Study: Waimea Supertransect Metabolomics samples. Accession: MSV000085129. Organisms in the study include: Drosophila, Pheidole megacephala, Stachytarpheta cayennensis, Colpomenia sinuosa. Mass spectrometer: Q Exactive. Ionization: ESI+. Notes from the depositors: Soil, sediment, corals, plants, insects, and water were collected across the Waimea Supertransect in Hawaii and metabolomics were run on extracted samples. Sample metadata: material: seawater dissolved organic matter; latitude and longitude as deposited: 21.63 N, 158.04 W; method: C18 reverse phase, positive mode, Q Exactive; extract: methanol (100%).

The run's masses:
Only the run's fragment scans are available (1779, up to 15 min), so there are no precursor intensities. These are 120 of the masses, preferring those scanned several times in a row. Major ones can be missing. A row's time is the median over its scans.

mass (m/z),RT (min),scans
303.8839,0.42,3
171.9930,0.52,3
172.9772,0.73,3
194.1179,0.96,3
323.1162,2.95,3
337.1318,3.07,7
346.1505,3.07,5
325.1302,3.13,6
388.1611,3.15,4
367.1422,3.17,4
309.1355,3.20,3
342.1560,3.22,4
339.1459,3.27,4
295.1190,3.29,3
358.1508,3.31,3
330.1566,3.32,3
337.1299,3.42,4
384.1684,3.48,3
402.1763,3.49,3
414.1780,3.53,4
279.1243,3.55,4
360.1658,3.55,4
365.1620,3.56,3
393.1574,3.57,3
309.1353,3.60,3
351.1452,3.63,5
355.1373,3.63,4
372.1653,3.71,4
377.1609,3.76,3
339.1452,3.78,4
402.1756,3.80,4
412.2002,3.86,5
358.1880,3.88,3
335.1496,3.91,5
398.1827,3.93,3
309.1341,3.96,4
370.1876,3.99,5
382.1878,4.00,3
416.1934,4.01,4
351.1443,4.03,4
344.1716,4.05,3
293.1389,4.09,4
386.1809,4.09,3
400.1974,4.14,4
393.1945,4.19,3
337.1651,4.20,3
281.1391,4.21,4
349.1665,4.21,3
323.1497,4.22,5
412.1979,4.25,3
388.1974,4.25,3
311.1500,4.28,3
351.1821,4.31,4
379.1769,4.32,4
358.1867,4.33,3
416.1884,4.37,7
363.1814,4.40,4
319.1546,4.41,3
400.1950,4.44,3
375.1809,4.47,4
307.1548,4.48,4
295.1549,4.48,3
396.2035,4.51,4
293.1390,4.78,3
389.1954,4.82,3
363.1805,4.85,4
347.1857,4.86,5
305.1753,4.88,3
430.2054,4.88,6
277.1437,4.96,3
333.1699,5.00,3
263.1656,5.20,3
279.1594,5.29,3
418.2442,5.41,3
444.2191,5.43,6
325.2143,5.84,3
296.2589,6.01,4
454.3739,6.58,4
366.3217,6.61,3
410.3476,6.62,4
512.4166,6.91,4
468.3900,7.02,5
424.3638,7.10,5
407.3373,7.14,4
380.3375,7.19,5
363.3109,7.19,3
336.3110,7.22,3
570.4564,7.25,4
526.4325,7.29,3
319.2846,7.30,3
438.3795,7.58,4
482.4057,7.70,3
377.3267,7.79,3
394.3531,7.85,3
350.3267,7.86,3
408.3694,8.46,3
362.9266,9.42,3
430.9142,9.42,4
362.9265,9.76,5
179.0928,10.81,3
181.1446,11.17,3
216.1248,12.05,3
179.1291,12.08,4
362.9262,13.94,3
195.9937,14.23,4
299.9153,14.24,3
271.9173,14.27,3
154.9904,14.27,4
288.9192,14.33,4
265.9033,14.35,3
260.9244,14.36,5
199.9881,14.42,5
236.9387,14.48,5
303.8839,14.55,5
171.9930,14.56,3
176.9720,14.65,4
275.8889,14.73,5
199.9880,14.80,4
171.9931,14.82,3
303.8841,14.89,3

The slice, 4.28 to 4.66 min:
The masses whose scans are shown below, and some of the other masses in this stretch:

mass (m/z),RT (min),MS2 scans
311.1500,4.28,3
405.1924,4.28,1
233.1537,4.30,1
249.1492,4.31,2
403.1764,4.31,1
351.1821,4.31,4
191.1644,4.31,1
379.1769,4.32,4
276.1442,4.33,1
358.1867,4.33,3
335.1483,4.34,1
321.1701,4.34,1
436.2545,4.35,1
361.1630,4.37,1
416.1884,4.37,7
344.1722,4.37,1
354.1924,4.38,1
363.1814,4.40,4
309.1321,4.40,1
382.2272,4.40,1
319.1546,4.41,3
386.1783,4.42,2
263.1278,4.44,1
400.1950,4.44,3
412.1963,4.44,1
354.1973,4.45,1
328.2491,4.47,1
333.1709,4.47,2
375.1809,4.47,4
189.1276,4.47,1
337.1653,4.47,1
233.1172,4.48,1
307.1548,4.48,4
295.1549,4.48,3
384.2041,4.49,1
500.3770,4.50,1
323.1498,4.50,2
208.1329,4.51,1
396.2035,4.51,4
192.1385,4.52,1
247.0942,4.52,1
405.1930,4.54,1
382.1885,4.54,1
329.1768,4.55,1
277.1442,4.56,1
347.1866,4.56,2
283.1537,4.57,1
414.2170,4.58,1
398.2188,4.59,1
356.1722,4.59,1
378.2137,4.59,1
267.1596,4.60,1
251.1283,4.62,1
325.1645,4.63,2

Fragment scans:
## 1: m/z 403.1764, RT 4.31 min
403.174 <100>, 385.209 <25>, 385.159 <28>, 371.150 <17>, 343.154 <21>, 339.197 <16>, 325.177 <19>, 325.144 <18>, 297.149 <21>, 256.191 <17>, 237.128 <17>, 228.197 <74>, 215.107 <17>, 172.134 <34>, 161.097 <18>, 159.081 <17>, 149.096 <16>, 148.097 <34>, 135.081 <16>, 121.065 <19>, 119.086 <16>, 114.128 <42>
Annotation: Mass differences fit CH4O to 371.150. Fragments with one fitting formula: 148.097 C6H14NO3+, 135.081 C9H11O+, 119.086 C9H11+, 114.128 C7H16N+. No confident formula. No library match.

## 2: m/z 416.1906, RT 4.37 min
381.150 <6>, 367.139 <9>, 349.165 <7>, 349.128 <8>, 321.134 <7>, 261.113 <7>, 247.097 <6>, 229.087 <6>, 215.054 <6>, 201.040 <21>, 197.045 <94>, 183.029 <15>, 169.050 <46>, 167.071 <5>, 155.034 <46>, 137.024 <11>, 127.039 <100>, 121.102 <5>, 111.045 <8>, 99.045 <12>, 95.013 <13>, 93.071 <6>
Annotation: Ion formula probably C19H30NO9+. This scan alone may not settle the call.
Fragment ions:
- 367.139 C18H23O8+
- 349.128 C18H21O7+
- 321.134 C17H21O6+
- 201.040 C8H9O6+
- 197.045 C9H9O5+
- 183.029 C8H7O5+
- 169.050 C8H9O4+
- 167.071 C9H11O3+
- 155.034 C7H7O4+
- 137.024 C7H5O3+
- 127.039 C6H7O3+
- 121.102 C9H13+
- 111.045 C6H7O2+
- 99.045 C5H7O2+
- 95.013 C5H3O2+
- 93.071 C7H9+

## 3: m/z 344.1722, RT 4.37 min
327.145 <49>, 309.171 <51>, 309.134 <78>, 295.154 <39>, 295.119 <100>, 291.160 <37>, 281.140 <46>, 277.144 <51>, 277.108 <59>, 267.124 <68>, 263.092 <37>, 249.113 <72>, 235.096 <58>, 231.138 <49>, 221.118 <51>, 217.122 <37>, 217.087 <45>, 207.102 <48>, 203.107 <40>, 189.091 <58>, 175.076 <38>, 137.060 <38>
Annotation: C16H26NO7+; most likely C16H22O7 as [M+NH4]+. No structure assigned.
Fragment ions:
- 327.145 C16H23O7+
- 309.134 C16H21O6+
- 295.119 C15H19O6+
- 281.140 C15H21O5+
- 277.108 C15H17O5+
- 267.124 C14H19O5+
- 263.092 C14H15O5+
- 249.113 C14H17O4+
- 235.096 C13H15O4+
- 231.138 C15H19O2+
- 221.118 C13H17O3+
- 217.122 C14H17O2+
- 217.087 C13H13O3+
- 207.102 C12H15O3+
- 203.107 C13H15O2+
- 189.091 C12H13O2+
- 175.076 C11H11O2+
- 137.060 C8H9O2+

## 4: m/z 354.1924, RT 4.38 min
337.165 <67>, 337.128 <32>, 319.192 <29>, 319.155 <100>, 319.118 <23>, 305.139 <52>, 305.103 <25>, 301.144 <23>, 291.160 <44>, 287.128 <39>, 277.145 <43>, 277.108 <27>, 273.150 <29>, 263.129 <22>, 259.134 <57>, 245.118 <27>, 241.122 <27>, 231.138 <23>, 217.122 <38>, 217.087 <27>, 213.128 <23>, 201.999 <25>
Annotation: Probably not a sample metabolite as such: calcium adduct ion, CaC14H34O7+.

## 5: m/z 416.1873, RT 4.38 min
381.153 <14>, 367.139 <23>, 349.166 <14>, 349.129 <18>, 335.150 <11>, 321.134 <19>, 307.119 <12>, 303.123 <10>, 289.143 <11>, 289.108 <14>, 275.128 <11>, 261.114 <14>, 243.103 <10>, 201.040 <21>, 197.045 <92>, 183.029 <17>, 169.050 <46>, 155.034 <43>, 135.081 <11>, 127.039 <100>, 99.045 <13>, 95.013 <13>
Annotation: Mass differences fit H2O + NH3 to 381.153. Fragments with one fitting formula: 99.045 C5H7O2+, 95.013 C5H3O2+. No confident formula. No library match.

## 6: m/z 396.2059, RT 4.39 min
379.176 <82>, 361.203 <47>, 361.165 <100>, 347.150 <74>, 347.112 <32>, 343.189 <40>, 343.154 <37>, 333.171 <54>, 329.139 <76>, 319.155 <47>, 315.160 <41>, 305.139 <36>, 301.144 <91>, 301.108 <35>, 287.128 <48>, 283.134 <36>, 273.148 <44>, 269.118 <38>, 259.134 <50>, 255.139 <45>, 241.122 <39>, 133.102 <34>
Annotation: Fragments with one fitting formula: 133.102 C10H13+. No confident formula. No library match.

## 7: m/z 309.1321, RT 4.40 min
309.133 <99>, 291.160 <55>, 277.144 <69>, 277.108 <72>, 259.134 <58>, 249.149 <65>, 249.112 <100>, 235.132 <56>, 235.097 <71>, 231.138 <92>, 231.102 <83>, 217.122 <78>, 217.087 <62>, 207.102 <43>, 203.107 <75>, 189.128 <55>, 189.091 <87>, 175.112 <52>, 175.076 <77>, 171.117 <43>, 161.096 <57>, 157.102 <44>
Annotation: C16H21O6+; most likely C16H20O6 as [M+H]+. No structure assigned.
Fragment ions:
- 309.133 C16H21O6+ (precursor)
- 277.108 C15H17O5+
- 249.112 C14H17O4+
- 235.097 C13H15O4+
- 231.138 C15H19O2+
- 231.102 C14H15O3+
- 217.122 C14H17O2+
- 217.087 C13H13O3+
- 207.102 C12H15O3+
- 203.107 C13H15O2+
- 189.128 C13H17O+
- 189.091 C12H13O2+
- 175.112 C12H15O+
- 175.076 C11H11O2+
- 171.117 C13H15+
- 161.096 C11H13O+
- 157.102 C12H13+

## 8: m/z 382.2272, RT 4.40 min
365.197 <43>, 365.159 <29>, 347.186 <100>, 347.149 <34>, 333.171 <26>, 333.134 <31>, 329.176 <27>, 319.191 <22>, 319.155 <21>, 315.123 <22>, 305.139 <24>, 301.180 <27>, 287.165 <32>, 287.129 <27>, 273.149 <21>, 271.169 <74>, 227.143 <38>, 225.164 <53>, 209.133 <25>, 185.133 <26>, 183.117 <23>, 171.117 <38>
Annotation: Fragments with one fitting formula: 171.117 C13H15+. No confident formula. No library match.

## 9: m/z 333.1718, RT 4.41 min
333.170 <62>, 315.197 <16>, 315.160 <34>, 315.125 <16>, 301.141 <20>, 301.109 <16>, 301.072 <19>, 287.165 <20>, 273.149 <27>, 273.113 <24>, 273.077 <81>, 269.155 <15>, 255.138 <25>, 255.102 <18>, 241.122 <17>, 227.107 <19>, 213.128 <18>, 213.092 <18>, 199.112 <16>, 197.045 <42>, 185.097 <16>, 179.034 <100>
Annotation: Reads as metal adduct ion.

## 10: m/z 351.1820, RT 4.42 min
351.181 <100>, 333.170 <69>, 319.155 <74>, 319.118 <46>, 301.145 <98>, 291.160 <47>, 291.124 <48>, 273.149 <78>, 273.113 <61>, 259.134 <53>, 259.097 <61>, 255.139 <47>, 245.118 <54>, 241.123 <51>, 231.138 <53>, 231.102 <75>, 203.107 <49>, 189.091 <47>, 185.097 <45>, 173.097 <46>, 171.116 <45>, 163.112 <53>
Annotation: C19H27O6+; most likely C19H26O6 as [M+H]+. No structure assigned.
Fragment ions:
- 351.181 C19H27O6+ (precursor)
- 333.170 C19H25O5+
- 319.155 C18H23O5+
- 301.145 C18H21O4+
- 291.160 C17H23O4+
- 291.124 C16H19O5+
- 273.149 C17H21O3+
- 273.113 C16H17O4+
- 259.134 C16H19O3+
- 255.139 C17H19O2+
- 245.118 C15H17O3+
- 241.123 C16H17O2+
- 231.138 C15H19O2+
- 231.102 C14H15O3+
- 203.107 C13H15O2+
- 189.091 C12H13O2+
- 185.097 C13H13O+
- 173.097 C12H13O+
- 163.112 C11H15O+

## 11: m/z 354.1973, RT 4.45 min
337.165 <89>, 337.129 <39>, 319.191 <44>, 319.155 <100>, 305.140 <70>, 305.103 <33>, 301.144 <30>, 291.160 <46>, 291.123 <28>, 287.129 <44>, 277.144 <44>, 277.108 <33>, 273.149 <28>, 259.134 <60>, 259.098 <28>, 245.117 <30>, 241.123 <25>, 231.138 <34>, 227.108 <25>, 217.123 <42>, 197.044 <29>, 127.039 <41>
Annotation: No confident formula. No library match.

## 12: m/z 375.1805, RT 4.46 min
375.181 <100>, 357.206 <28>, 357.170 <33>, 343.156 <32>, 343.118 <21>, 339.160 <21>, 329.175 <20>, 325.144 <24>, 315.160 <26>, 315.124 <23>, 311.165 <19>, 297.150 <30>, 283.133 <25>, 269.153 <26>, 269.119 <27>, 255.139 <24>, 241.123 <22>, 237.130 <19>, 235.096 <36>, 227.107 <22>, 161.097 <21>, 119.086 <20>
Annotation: C21H27O6+; most likely C21H26O6 as [M+H]+. No structure assigned.
Fragment ions:
- 375.181 C21H27O6+ (precursor)
- 357.170 C21H25O5+
- 343.156 C20H23O5+
- 339.160 C21H23O4+
- 329.175 C20H25O4+
- 325.144 C20H21O4+
- 315.160 C19H23O4+
- 315.124 C18H19O5+
- 311.165 C20H23O3+
- 297.150 C19H21O3+
- 283.133 C18H19O3+
- 269.119 C17H17O3+
- 255.139 C17H19O2+
- 241.123 C16H17O2+
- 227.107 C15H15O2+
- 161.097 C11H13O+
- 119.086 C9H11+

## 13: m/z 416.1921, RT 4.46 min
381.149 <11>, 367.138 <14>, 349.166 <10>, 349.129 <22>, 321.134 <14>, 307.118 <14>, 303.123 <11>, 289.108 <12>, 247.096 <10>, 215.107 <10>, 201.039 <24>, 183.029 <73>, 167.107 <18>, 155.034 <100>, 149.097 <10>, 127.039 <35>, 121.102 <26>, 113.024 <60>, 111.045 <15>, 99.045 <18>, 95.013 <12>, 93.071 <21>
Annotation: C19H30NO9+; most likely C19H26O9 as [M+NH4]+. No structure assigned.
Fragment ions:
- 349.129 C18H21O7+
- 321.134 C17H21O6+
- 307.118 C16H19O6+
- 303.123 C17H19O5+
- 289.108 C16H17O5+
- 215.107 C14H15O2+
- 201.039 C8H9O6+
- 183.029 C8H7O5+
- 167.107 C10H15O2+
- 155.034 C7H7O4+
- 149.097 C10H13O+
- 127.039 C6H7O3+
- 121.102 C9H13+
- 113.024 C5H5O3+
- 111.045 C6H7O2+
- 99.045 C5H7O2+
- 95.013 C5H3O2+
- 93.071 C7H9+

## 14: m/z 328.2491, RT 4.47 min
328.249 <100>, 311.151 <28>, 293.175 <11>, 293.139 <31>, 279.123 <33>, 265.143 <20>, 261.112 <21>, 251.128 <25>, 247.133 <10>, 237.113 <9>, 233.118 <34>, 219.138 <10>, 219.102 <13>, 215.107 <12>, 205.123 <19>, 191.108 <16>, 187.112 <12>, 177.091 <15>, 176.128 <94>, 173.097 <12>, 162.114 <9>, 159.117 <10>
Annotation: Composition C18H34NO4+; not identified further. This scan alone may not settle the call. Some main peaks are unassigned, so the spectrum may be mixed.

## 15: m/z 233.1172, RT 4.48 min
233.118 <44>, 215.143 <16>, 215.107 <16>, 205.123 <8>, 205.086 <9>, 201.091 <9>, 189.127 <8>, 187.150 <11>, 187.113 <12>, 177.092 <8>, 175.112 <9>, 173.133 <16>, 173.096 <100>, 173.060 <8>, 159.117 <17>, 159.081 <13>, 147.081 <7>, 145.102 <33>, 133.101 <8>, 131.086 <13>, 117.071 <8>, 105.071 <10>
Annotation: Composition C14H17O3+; not identified further.
Fragment ions:
- 233.118 C14H17O3+ (precursor)
- 215.107 C14H15O2+
- 205.123 C13H17O2+
- 205.086 C12H13O3+
- 201.091 C13H13O2+
- 187.113 C13H15O+
- 177.092 C11H13O2+
- 175.112 C12H15O+
- 173.096 C12H13O+
- 173.060 C11H9O2+
- 159.117 C12H15+
- 159.081 C11H11O+
- 147.081 C10H11O+
- 145.102 C11H13+
- 133.101 C10H13+
- 131.086 C10H11+
- 117.071 C9H9+
- 105.071 C8H9+

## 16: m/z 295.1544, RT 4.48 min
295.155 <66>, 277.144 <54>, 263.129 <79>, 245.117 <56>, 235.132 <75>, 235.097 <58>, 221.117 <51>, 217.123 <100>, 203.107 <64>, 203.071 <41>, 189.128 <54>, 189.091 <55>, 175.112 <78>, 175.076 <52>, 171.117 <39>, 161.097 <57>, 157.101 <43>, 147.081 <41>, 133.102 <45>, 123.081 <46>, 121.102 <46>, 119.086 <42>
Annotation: Composition C16H23O5+; not identified further.
Fragment ions:
- 295.155 C16H23O5+ (precursor)
- 277.144 C16H21O4+
- 263.129 C15H19O4+
- 245.117 C15H17O3+
- 235.097 C13H15O4+
- 221.117 C13H17O3+
- 217.123 C14H17O2+
- 203.107 C13H15O2+
- 189.128 C13H17O+
- 189.091 C12H13O2+
- 175.112 C12H15O+
- 175.076 C11H11O2+
- 171.117 C13H15+
- 161.097 C11H13O+
- 157.101 C12H13+
- 147.081 C10H11O+
- 133.102 C10H13+
- 123.081 C8H11O+
- 121.102 C9H13+
- 119.086 C9H11+

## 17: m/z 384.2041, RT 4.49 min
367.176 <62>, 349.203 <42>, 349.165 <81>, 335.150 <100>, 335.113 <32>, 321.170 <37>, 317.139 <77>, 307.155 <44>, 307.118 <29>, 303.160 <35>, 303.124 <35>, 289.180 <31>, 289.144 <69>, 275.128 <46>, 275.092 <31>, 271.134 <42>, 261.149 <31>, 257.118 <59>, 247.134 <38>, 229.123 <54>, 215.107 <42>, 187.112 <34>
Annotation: Reads as metal adduct ion.

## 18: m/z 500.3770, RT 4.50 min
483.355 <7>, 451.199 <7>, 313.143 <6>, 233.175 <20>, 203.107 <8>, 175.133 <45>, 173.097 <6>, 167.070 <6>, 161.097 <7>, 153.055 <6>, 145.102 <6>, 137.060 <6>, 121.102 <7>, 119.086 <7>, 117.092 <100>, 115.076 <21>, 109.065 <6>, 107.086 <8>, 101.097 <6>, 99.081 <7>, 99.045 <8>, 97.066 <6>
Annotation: Likely PPG (8), CC(O)COC(C)COC(C)COC(C)COC(C)COC(C)COC(C)COC(C)CO or a close isomer (C24H50O9, [M+NH4]+).
Candidates for C24H50O9 [M+NH4]+, with the chance of each:
- PPG (8), CC(O)COC(C)COC(C)COC(C)COC(C)COC(C)COC(C)COC(C)CO 21%
- other 79%
Fragment ions:
- 483.355 C24H51O9+
- 233.175 C12H25O4+
- 203.107 C13H15O2+
- 175.133 C9H19O3+
- 173.097 C12H13O+
- 167.070 C9H11O3+
- 161.097 C11H13O+
- 153.055 C8H9O3+
- 145.102 C11H13+
- 137.060 C8H9O2+
- 121.102 C9H13+
- 119.086 C9H11+
- 117.092 C6H13O2+
- 115.076 C6H11O2+
- 109.065 C7H9O+
- 107.086 C8H11+
- 101.097 C6H13O+
- 99.081 C6H11O+
- 99.045 C5H7O2+
- 97.066 C6H9O+

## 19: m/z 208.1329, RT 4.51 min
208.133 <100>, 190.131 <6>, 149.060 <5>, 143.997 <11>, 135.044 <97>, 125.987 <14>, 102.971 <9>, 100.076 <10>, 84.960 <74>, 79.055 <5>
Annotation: Composition C12H18NO2+; not identified further. Likely class: Benzene and substituted derivatives.
Fragment ions:
- 208.133 C12H18NO2+ (precursor)
- 149.060 C9H9O2+
- 135.044 C8H7O2+
- 100.076 C5H10NO+
- 79.055 C6H7+

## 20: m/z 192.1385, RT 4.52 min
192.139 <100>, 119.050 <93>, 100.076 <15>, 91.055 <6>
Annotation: [M+H]+ of C12H17NO: DEET, CCN(CC)C(=O)c1cccc(C)c1. Likely class: Benzene and substituted derivatives.
Candidates for C12H17NO [M+H]+, with the chance of each:
- DEET, CCN(CC)C(=O)c1cccc(C)c1 94%
- other 6%
Fragment ions:
- 192.139 C12H18NO+ (precursor)
- 119.050 C8H7O+ (piece *C(=O)c1cccc(C)c1)
- 100.076 C5H10NO+ (piece *C(=O)N(CC)CC)
- 91.055 C7H7+ (piece *c1cccc(C)c1)

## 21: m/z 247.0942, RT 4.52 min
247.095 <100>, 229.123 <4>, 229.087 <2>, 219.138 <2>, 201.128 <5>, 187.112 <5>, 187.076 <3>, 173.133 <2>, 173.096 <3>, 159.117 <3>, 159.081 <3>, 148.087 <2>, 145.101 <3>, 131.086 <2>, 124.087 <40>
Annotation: C12H16NaO4+; most likely C12H16O4 as [M+Na]+. No structure assigned.
Fragment ions:
- 247.095 C12H16NaO4+ (precursor)
- 187.076 C12H11O2+
- 173.096 C12H13O+
- 159.081 C11H11O+
- 145.101 C11H13+
- 131.086 C10H11+

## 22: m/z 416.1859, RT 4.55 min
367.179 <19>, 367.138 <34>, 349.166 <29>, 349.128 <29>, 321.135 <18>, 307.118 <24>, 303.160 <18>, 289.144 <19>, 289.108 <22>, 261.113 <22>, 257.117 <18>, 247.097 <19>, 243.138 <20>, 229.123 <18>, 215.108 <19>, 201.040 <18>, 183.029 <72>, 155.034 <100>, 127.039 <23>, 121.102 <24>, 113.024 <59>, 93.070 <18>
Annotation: Fragments with one fitting formula: 121.102 C9H13+, 113.024 C5H5O3+, 93.070 C7H9+. Candidate ion formulas, none certain: C18H30N3O6S+ 0.13. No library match.

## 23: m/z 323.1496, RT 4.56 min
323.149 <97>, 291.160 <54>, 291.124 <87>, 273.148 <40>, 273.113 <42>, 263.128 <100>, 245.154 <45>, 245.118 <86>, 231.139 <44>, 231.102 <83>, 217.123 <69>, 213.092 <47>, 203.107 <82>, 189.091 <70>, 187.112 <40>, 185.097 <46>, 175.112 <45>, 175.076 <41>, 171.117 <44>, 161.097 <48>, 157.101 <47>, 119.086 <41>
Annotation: Composition C17H23O6+; not identified further.
Fragment ions:
- 323.149 C17H23O6+ (precursor)
- 291.124 C16H19O5+
- 273.113 C16H17O4+
- 263.128 C15H19O4+
- 245.154 C16H21O2+
- 245.118 C15H17O3+
- 231.139 C15H19O2+
- 231.102 C14H15O3+
- 217.123 C14H17O2+
- 213.092 C14H13O2+
- 203.107 C13H15O2+
- 189.091 C12H13O2+
- 187.112 C13H15O+
- 185.097 C13H13O+
- 175.112 C12H15O+
- 175.076 C11H11O2+
- 171.117 C13H15+
- 161.097 C11H13O+
- 157.101 C12H13+
- 119.086 C9H11+

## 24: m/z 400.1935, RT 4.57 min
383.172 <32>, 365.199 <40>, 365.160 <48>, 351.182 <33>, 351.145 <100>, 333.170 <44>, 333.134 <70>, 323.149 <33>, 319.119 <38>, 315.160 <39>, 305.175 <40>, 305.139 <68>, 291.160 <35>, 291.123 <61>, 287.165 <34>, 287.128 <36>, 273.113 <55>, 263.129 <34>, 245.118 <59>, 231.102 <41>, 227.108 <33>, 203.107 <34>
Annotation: Composition C17H31NNaO8+; not identified further. Another ion of the same compound would help confirm this.
Fragment ions:
- 305.175 C16H26NaO4+
- 305.139 C17H21O5+
- 291.123 C16H19O5+
- 273.113 C16H17O4+
- 263.129 C15H19O4+
- 245.118 C15H17O3+
- 231.102 C14H15O3+
- 227.108 C15H15O2+
- 203.107 C13H15O2+

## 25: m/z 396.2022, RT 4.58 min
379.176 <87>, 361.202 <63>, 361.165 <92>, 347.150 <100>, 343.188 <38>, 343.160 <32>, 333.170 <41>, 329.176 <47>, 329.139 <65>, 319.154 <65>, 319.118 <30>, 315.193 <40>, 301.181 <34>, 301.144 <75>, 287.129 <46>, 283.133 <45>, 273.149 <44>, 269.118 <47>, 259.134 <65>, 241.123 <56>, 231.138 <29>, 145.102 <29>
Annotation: C20H30NO7+; most likely C20H26O7 as [M+NH4]+. No structure assigned.
Fragment ions:
- 379.176 C20H27O7+
- 361.165 C20H25O6+
- 347.150 C19H23O6+
- 333.170 C19H25O5+
- 329.139 C19H21O5+
- 319.154 C18H23O5+
- 319.118 C17H19O6+
- 301.181 C19H25O3+
- 301.144 C18H21O4+
- 287.129 C17H19O4+
- 283.133 C18H19O3+
- 273.149 C17H21O3+
- 269.118 C17H17O3+
- 259.134 C16H19O3+
- 231.138 C15H19O2+
- 145.102 C11H13+

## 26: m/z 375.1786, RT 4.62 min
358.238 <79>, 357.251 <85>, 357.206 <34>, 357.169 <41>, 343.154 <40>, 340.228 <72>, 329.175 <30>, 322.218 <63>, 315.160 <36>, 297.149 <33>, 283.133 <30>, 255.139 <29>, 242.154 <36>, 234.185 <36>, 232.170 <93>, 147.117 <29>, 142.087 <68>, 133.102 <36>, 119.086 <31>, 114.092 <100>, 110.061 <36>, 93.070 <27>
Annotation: Ion formula probably C21H27O6+.

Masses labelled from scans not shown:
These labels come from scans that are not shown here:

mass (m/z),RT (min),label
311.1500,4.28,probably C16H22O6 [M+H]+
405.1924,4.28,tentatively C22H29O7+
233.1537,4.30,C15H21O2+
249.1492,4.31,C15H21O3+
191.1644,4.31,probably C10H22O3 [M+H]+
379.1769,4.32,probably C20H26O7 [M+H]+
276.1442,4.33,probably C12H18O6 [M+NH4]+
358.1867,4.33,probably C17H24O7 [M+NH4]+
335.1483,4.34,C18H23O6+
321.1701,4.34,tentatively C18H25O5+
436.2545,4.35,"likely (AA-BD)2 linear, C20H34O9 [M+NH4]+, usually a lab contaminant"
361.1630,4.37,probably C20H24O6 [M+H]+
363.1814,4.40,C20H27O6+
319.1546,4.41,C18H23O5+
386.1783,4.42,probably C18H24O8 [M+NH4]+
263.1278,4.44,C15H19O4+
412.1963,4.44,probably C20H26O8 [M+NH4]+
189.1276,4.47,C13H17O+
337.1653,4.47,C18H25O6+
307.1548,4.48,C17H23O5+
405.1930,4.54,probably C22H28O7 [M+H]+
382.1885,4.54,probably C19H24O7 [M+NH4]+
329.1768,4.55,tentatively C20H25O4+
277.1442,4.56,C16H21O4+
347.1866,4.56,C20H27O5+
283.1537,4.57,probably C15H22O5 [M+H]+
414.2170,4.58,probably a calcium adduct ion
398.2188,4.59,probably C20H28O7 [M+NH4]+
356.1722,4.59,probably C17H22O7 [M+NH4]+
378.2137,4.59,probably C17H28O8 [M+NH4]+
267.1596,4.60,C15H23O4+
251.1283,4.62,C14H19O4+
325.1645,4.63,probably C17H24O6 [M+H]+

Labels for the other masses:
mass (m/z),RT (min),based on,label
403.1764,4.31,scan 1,not assigned
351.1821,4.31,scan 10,probably C19H26O6 [M+H]+
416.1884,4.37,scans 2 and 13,probably C19H26O9 [M+NH4]+
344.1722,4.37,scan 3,probably C16H22O7 [M+NH4]+
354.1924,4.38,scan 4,probably a calcium adduct ion
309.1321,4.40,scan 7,probably C16H20O6 [M+H]+
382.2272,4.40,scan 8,not assigned
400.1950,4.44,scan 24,probably C17H31NNaO8+
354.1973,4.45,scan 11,not assigned
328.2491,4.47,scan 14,probably C18H34NO4+ (the spectrum may be mixed)
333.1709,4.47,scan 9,probably a metal adduct ion
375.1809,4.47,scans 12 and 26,probably C21H26O6 [M+H]+
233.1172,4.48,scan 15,C14H17O3+
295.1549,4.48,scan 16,C16H23O5+
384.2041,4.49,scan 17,probably a metal adduct ion
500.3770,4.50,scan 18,"likely PPG (8) or an isomer, C24H50O9 [M+NH4]+, usually a lab contaminant"
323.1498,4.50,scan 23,C17H23O6+
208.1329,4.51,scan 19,C12H18NO2+
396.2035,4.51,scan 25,probably C20H26O7 [M+NH4]+
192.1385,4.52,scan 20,"DEET, C12H17NO [M+H]+"
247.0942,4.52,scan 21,probably C12H16O4 [M+Na]+